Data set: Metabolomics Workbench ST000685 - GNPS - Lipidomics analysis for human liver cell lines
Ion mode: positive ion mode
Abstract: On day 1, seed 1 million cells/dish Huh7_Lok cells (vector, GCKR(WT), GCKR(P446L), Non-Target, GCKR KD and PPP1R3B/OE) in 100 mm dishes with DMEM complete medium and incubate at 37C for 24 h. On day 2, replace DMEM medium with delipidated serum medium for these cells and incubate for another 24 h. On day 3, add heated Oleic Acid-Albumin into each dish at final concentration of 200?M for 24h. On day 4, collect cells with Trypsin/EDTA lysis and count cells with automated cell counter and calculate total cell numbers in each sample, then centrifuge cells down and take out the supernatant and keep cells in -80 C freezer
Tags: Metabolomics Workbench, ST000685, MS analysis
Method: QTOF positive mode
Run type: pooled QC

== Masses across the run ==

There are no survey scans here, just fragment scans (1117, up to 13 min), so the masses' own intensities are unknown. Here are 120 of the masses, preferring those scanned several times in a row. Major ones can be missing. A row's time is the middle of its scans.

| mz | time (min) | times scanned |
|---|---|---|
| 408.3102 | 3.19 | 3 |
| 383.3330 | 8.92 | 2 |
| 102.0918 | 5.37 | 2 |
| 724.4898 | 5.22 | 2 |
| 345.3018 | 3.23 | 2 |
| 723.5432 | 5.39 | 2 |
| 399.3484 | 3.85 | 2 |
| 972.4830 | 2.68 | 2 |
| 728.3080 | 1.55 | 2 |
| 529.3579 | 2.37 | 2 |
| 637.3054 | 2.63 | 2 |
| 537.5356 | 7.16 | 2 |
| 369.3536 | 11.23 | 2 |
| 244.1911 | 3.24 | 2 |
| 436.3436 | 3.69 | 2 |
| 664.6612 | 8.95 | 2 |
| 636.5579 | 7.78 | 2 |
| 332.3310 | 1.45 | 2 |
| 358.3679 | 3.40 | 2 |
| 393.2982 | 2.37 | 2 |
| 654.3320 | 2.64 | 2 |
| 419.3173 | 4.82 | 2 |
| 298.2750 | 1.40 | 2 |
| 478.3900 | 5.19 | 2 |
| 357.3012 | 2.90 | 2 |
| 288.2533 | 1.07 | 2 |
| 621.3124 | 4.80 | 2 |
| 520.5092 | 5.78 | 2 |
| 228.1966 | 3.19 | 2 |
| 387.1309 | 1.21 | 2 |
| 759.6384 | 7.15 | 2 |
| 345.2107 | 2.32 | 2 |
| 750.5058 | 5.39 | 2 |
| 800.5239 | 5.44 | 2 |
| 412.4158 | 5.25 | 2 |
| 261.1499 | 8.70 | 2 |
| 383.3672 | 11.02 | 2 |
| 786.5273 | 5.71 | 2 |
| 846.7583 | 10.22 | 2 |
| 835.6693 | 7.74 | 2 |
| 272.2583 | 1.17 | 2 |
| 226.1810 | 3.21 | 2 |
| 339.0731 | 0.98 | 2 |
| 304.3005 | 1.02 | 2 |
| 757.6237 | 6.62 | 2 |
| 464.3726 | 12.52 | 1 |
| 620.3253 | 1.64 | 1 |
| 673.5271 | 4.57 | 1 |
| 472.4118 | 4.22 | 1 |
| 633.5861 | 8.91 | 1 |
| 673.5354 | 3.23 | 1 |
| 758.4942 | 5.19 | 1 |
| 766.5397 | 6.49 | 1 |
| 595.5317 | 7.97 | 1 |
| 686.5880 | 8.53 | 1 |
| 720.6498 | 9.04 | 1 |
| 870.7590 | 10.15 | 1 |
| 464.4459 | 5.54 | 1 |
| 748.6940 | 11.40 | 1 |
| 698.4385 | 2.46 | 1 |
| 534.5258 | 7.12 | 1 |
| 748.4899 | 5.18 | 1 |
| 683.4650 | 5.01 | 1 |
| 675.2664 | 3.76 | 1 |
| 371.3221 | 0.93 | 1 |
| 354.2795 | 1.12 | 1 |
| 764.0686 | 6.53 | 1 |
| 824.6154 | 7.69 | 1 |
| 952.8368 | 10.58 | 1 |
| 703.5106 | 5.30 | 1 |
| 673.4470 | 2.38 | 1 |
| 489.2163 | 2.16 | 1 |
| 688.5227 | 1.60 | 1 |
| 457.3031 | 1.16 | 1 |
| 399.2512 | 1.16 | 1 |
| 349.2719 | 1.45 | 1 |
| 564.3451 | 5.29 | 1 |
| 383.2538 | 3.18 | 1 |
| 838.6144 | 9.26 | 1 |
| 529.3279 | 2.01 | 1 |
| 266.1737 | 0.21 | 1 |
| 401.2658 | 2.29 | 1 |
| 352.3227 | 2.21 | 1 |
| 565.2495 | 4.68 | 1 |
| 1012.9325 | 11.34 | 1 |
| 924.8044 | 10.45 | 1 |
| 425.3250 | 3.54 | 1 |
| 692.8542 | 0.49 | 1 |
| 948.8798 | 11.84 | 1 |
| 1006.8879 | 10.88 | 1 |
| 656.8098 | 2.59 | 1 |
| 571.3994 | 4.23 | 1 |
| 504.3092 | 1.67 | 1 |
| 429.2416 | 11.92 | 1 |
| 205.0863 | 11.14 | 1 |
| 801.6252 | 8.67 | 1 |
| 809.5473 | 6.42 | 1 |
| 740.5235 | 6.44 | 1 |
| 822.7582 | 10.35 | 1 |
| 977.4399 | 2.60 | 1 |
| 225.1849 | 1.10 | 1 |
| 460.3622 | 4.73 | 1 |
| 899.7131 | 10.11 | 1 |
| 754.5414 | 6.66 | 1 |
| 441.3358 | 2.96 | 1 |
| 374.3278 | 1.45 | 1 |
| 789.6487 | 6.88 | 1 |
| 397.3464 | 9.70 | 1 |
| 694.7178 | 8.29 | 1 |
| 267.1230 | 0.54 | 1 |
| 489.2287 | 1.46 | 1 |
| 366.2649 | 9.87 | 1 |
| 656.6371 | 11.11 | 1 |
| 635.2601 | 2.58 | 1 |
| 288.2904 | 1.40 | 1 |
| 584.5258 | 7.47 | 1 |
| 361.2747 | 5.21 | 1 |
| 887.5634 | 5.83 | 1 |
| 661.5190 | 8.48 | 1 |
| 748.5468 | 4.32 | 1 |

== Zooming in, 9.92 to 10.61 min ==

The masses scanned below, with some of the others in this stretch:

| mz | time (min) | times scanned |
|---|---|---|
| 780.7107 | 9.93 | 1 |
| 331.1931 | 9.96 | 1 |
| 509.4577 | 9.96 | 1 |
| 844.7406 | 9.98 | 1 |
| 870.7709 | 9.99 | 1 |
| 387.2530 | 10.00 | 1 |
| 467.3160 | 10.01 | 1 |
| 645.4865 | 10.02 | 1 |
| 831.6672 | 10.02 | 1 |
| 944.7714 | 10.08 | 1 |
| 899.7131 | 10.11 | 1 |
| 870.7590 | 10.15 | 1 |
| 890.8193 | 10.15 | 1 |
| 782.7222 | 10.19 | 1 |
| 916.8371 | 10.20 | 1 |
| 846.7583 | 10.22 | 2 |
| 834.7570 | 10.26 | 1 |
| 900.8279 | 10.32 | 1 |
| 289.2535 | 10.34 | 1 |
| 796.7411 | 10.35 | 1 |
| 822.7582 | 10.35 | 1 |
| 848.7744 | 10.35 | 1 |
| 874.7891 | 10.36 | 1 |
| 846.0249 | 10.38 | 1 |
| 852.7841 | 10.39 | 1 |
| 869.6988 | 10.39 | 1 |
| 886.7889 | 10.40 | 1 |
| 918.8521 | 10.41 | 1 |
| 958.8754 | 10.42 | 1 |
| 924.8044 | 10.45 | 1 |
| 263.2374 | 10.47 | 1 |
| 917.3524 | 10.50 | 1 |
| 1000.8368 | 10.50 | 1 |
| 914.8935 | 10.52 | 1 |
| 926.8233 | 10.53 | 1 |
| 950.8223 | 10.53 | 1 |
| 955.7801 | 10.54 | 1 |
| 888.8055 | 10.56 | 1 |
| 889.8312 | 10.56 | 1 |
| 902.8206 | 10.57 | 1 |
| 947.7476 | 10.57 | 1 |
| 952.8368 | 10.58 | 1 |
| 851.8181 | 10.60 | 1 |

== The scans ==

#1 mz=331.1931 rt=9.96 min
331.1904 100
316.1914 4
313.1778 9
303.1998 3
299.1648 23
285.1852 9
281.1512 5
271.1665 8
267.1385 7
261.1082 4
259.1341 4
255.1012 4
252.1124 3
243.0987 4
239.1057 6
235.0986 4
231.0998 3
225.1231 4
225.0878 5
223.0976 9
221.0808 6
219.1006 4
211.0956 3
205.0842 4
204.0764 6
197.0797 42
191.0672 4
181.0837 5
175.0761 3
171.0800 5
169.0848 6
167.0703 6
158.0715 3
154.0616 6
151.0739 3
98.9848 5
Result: Ion formula probably C20H27O4+.
Peak formulas, by exact mass: 331.1904 = precursor; 313.1778 = C20H25O3+ loss of H2O; 299.1648 = C19H23O3+ loss of CH4O; 285.1852 = C19H25O2+ loss of CH2O2; 267.1385 = C18H19O2+; 259.1341 = C16H19O3+ loss of C4H8O; 231.0998 = C14H15O3+ loss of C6H12O; 223.0976 = C12H15O4+ loss of C8H12; 221.0808 = C12H13O4+ loss of C8H14; 219.1006 = C13H15O3+ loss of C7H12O; 211.0956 = C11H15O4+ loss of C9H12; 197.0797 = C10H13O4+ loss of C10H14; 175.0761 = C11H11O2+ loss of C9H16O2; 171.0800 = C12H11O+ loss of C8H16O3; 169.0848 = C9H13O3+ loss of C11H14O; 167.0703 = C9H11O3+ loss of C11H16O; 154.0616 = C8H10O3+•

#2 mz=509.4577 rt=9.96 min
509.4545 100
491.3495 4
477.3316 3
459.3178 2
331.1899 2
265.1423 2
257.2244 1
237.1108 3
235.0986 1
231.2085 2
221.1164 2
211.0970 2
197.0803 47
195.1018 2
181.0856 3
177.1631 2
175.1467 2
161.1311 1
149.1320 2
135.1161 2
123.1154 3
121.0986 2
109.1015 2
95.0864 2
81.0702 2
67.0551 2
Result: Ranked ion formulas (unconfirmed): C32H61O4+ 0.74. The first would be C32H60O4 as [M+H]+. Under C32H61O4+: fragments: 195.1018 C11H15O3+, 181.0856 C10H13O3+, 177.1631 C13H21+, 149.1320 C11H17+, 135.1161 C10H15+, 109.1015 C8H13+, 95.0864 C7H11+. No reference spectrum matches.

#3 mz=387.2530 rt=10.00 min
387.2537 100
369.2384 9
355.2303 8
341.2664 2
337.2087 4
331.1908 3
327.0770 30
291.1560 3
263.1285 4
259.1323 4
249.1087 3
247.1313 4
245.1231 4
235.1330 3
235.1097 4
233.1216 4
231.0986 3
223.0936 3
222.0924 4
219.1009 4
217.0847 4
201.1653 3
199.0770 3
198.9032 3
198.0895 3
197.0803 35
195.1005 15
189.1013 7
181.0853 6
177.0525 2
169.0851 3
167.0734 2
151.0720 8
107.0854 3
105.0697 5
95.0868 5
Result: Ion formula probably C24H35O4+.

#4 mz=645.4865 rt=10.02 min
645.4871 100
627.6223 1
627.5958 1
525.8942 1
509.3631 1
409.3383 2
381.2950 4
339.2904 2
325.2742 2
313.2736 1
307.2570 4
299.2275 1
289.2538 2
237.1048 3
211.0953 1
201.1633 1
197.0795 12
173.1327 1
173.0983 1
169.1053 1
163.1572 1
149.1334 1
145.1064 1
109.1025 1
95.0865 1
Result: Tentatively the lipid PA O-33:2 (C36H69O7P, [M+H]+).
Peak formulas, by exact mass: 645.4871 = precursor; 509.3631 = C26H54O7P+ loss of C10H16; 339.2904 = C21H39O3+; 325.2742 = C20H37O3+; 313.2736 = C19H37O3+; 289.2538 = C20H33O+; 211.0953 = C11H15O4+; 201.1633 = C15H21+; 197.0795 = C10H13O4+; 173.1327 = C13H17+; 149.1334 = C11H17+; 95.0865 = C7H11+

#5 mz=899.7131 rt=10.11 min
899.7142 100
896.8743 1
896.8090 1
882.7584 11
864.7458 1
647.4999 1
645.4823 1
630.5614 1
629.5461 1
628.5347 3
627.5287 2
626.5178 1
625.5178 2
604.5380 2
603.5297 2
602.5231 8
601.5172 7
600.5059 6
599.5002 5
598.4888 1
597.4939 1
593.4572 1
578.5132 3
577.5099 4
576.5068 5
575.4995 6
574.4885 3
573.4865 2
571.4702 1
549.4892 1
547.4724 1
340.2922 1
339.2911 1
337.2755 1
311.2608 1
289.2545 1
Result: The ion is C57H96NaO6+. Likely class: Glycerolipids. Another ion of the same compound would help confirm this.
Peak formulas, by exact mass: 899.7142 = precursor; 645.4823 = C41H66NaO4+; 627.5287 = C39H72NaO4+; 603.5297 = C37H72NaO4+; 549.4892 = C35H65O4+; 339.2911 = C21H39O3+; 337.2755 = C21H37O3+

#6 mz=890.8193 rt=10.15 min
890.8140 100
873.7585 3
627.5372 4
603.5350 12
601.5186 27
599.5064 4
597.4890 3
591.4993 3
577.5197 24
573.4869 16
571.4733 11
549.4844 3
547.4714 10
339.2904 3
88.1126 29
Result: The ion is C56H108NO6+. Likely class: Glycerolipids.
Peak formulas, by exact mass: 890.8140 = precursor; 603.5350 = C39H71O4+; 591.4993 = C37H67O5+; 577.5197 = C37H69O4+; 549.4844 = C35H65O4+; 547.4714 = C35H63O4+; 339.2904 = C21H39O3+

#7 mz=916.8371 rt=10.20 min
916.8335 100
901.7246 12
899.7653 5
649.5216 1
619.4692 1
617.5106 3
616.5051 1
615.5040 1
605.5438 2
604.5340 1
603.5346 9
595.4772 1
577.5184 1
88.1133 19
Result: The ion is C58H110NO6+. A better scan would help confirm this.

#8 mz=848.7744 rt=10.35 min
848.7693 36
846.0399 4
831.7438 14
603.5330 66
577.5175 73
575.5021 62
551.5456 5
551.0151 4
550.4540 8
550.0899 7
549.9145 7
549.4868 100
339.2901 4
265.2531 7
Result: Level 3: TG 50:2 | C53H98O6 | [M+NH4]+.
Peak formulas, by exact mass: 848.7693 = precursor; 831.7438 = C53H99O6+ loss of NH3; 603.5330 = C39H71O4+; 577.5175 = C37H69O4+; 575.5021 = C37H67O4+; 549.4868 = C35H65O4+; 265.2531 = C18H33O+

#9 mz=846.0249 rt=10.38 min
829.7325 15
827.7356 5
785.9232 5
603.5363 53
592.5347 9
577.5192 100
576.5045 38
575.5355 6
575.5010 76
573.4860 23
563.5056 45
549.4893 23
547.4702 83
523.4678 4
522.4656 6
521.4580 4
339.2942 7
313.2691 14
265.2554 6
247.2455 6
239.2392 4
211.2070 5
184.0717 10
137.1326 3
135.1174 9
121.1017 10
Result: Fragments with one fitting formula: 135.1174 C10H15+, 121.1017 C9H13+. No confident formula. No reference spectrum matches.

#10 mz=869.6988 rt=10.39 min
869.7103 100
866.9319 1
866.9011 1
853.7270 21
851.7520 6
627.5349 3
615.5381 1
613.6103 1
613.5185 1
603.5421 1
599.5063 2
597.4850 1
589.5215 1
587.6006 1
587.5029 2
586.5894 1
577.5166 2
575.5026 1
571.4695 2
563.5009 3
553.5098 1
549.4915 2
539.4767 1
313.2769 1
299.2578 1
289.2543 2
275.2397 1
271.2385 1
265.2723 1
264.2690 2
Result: Appears at about the same time as scan 8, and the two masses fit one molecule, C53H98O6, as [M+NH4]+ there and [M+K]+ here. That would make the ion C53H98KO6+.

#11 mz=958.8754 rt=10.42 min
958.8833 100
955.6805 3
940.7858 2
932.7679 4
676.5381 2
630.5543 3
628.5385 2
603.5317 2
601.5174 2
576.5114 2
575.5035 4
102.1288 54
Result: Ion formula probably C61H114NO6+. The selected precursor is its M+2 isotope peak.

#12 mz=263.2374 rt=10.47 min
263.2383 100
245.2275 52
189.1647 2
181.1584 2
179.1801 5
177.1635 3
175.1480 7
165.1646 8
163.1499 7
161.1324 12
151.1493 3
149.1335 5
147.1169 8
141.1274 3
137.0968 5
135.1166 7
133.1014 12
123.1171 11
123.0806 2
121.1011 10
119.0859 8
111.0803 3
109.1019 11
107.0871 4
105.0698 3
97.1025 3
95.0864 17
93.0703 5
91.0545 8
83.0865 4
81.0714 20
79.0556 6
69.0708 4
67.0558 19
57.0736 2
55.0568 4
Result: The ion is C18H31O+. Likely class: Fatty Acyls.
Peak formulas, by exact mass: 263.2383 = precursor; 245.2275 = C18H29+ loss of H2O; 189.1647 = C14H21+ loss of C4H10O; 181.1584 = C12H21O+ loss of C6H10; 179.1801 = C13H23+ loss of C5H8O; 177.1635 = C13H21+ loss of C5H10O; 175.1480 = C13H19+ loss of C5H12O; 165.1646 = C12H21+ loss of C6H10O; 161.1324 = C12H17+ loss of C6H14O; 147.1169 = C11H15+ loss of C7H16O; 141.1274 = C9H17O+ loss of C9H14; 137.0968 = C9H13O+ loss of C9H18; 135.1166 = C10H15+ loss of C8H16O; 133.1014 = C10H13+ loss of C8H18O; 123.1171 = C9H15+ loss of C9H16O; 123.0806 = C8H11O+ loss of C10H20; 121.1011 = C9H13+ loss of C9H18O; 119.0859 = C9H11+ loss of C9H20O; 111.0803 = C7H11O+ loss of C11H20; 109.1019 = C8H13+ loss of C10H18O; 105.0698 = C8H9+ loss of C10H22O; 95.0864 = C7H11+ loss of C11H20O; 93.0703 = C7H9+ loss of C11H22O; 91.0545 = C7H7+ loss of C11H24O; 83.0865 = C6H11+ loss of C12H20O; 69.0708 = C5H9+ loss of C13H22O

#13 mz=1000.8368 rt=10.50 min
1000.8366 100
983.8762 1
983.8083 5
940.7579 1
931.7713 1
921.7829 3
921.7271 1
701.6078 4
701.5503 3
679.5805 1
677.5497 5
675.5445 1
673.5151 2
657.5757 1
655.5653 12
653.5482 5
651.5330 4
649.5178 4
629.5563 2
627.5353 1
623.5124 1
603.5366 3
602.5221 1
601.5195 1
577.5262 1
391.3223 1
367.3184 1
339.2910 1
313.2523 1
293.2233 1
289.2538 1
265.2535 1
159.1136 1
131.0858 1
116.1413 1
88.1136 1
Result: Ion formula probably C65H110NO6+. Likely class: Glycerolipids.
Peak formulas, by exact mass: 1000.8366 = precursor; 983.8083 = C65H107O6+ loss of NH3; 931.7713 = C61H103O6+ loss of C4H7N; 921.7829 = C59H103NO6+•; 701.6078 = C45H81O5+; 701.5503 = C47H73O4+; 679.5805 = C49H75O+; 677.5497 = C45H73O4+; 675.5445 = C41H73NO6+•; 673.5151 = C45H69O4+; 655.5653 = C43H75O4+; 653.5482 = C43H73O4+; 651.5330 = C43H71O4+; 649.5178 = C43H69O4+; 627.5353 = C41H71O4+; 603.5366 = C39H71O4+; 601.5195 = C39H69O4+; 391.3223 = C25H43O3+; 367.3184 = C23H43O3+; 339.2910 = C21H39O3+; 313.2523 = C22H33O+; 289.2538 = C20H33O+; 265.2535 = C18H33O+; 131.0858 = C10H11+

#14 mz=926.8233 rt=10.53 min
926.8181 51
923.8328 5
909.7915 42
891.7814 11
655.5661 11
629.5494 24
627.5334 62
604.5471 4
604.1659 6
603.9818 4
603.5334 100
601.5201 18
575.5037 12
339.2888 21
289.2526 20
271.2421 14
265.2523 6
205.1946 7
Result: triacylglycerol; TG 56:5; C59H104O6; [M+NH4]+.
Peak formulas, by exact mass: 926.8181 = precursor; 909.7915 = C59H105O6+ loss of NH3; 891.7814 = C59H103O5+ loss of H2O + NH3; 655.5661 = C43H75O4+; 629.5494 = C41H73O4+; 627.5334 = C41H71O4+; 603.5334 = C39H71O4+; 601.5201 = C39H69O4+; 575.5037 = C37H67O4+; 339.2888 = C21H39O3+; 289.2526 = C20H33O+; 271.2421 = C20H31+; 265.2523 = C18H33O+; 205.1946 = C15H25+

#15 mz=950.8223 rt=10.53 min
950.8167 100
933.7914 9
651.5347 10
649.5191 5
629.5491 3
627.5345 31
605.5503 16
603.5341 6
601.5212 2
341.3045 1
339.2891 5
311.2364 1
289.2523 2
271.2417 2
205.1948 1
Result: Lipid: TG 58:7 (C61H104O6, [M+NH4]+).
Peak formulas, by exact mass: 950.8167 = precursor; 933.7914 = C61H105O6+ loss of NH3; 651.5347 = C43H71O4+; 649.5191 = C43H69O4+; 629.5491 = C41H73O4+; 627.5345 = C41H71O4+; 605.5503 = C39H73O4+; 603.5341 = C39H71O4+; 339.2891 = C21H39O3+; 289.2523 = C20H33O+; 271.2417 = C20H31+

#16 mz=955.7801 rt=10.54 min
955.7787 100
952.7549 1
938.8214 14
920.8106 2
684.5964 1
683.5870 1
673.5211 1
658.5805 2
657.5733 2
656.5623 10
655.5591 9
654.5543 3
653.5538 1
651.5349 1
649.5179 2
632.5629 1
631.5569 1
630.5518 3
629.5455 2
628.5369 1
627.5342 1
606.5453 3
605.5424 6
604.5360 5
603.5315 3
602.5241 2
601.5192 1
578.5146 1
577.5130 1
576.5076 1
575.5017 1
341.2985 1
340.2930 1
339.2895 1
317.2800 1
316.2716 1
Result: Elutes with scan 15, and the two masses fit one molecule, C61H104O6, as [M+NH4]+ there and [M+Na]+ here. That would make the ion C61H104NaO6+.

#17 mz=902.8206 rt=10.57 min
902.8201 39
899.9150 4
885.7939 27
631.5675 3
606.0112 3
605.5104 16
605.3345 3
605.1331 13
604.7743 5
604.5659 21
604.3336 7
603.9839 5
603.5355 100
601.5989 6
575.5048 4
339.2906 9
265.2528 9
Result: The ion is C57H108NO6+.
Peak formulas, by exact mass: 902.8201 = precursor; 885.7939 = C57H105O6+ loss of NH3; 605.5104 = C38H69O5+; 604.5659 = C39H74NO3+; 603.5355 = C39H71O4+; 339.2906 = C21H39O3+; 265.2528 = C18H33O+

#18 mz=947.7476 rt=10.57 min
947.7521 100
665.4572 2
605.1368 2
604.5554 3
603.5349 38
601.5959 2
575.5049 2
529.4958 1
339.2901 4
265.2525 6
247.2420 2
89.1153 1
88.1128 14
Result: Appears at about the same time as scan 14, and together they fit one molecule, C59H104O6, as [M+NH4]+ there and [M+K]+ here. That would make the ion C59H104KO6+.
Peak formulas, by exact mass: 947.7521 = precursor; 665.4572 = C40H66KO5+; 603.5349 = C39H71O4+; 575.5049 = C37H67O4+; 339.2901 = C21H39O3+; 265.2525 = C18H33O+; 247.2420 = C18H31+

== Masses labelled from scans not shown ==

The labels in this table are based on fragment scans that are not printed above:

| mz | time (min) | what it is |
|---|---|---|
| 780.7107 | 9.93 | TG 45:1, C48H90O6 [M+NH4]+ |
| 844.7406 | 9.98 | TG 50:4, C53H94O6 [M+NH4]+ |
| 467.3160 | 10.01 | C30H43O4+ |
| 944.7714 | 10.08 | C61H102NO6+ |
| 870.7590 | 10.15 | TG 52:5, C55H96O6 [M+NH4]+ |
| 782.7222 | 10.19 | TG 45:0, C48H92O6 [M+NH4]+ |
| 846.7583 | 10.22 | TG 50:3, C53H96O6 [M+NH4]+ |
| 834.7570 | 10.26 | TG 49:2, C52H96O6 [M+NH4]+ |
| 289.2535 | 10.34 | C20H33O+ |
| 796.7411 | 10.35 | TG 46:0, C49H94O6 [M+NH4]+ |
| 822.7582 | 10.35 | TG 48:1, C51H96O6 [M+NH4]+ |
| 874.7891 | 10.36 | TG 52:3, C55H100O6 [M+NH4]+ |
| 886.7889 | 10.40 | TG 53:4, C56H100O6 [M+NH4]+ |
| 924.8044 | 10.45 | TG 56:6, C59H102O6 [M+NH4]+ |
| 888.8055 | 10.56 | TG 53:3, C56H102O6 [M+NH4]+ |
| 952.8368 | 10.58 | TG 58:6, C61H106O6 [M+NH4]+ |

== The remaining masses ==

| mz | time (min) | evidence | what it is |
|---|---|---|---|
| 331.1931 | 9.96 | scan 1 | tentatively C20H27O4+ |
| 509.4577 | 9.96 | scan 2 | no label |
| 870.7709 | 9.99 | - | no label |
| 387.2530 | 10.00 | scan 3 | tentatively C24H35O4+ |
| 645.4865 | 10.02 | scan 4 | tentatively PA O-33:2, C36H69O7P [M+H]+ |
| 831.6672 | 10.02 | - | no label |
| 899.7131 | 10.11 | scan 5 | probably C57H96NaO6+ |
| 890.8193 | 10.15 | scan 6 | C56H108NO6+ |
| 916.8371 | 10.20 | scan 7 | probably C58H110NO6+ |
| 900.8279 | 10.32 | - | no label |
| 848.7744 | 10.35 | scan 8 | TG 50:2, C53H98O6 [M+NH4]+ |
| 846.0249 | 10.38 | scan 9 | no label |
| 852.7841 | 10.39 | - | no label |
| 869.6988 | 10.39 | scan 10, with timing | probably [M+K]+ of the molecule that gives 848.7744 (TG 50:2) |
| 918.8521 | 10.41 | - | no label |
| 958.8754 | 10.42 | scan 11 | perhaps an isotope peak of C61H114NO6+ |
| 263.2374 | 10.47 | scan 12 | C18H31O+ |
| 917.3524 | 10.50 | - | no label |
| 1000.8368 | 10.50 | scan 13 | tentatively C65H110NO6+ |
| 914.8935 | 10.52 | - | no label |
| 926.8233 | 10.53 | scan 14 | TG 56:5, C59H104O6 [M+NH4]+ |
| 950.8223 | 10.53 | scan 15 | TG 58:7, C61H104O6 [M+NH4]+ |
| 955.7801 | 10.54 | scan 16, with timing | probably [M+Na]+ of the molecule that gives 950.8223 (TG 58:7) |
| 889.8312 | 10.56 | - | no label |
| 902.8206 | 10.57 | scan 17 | C57H108NO6+ |
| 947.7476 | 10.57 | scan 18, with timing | probably [M+K]+ of the molecule that gives 926.8233 (TG 56:5) |
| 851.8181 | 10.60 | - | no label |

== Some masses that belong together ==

- At 10.35 min, 2 masses probably come from one molecule, TG 50:2 (C53H98O6): 848.7744 [M+NH4]+ and 869.6988 [M+K]+.
- At 10.53 min, 2 masses probably come from one molecule, TG 56:5 (C59H104O6): 926.8233 [M+NH4]+ and 947.7476 [M+K]+.
- At 10.53 min, 2 masses probably come from one molecule, TG 58:7 (C61H104O6): 950.8223 [M+NH4]+ and 955.7801 [M+Na]+.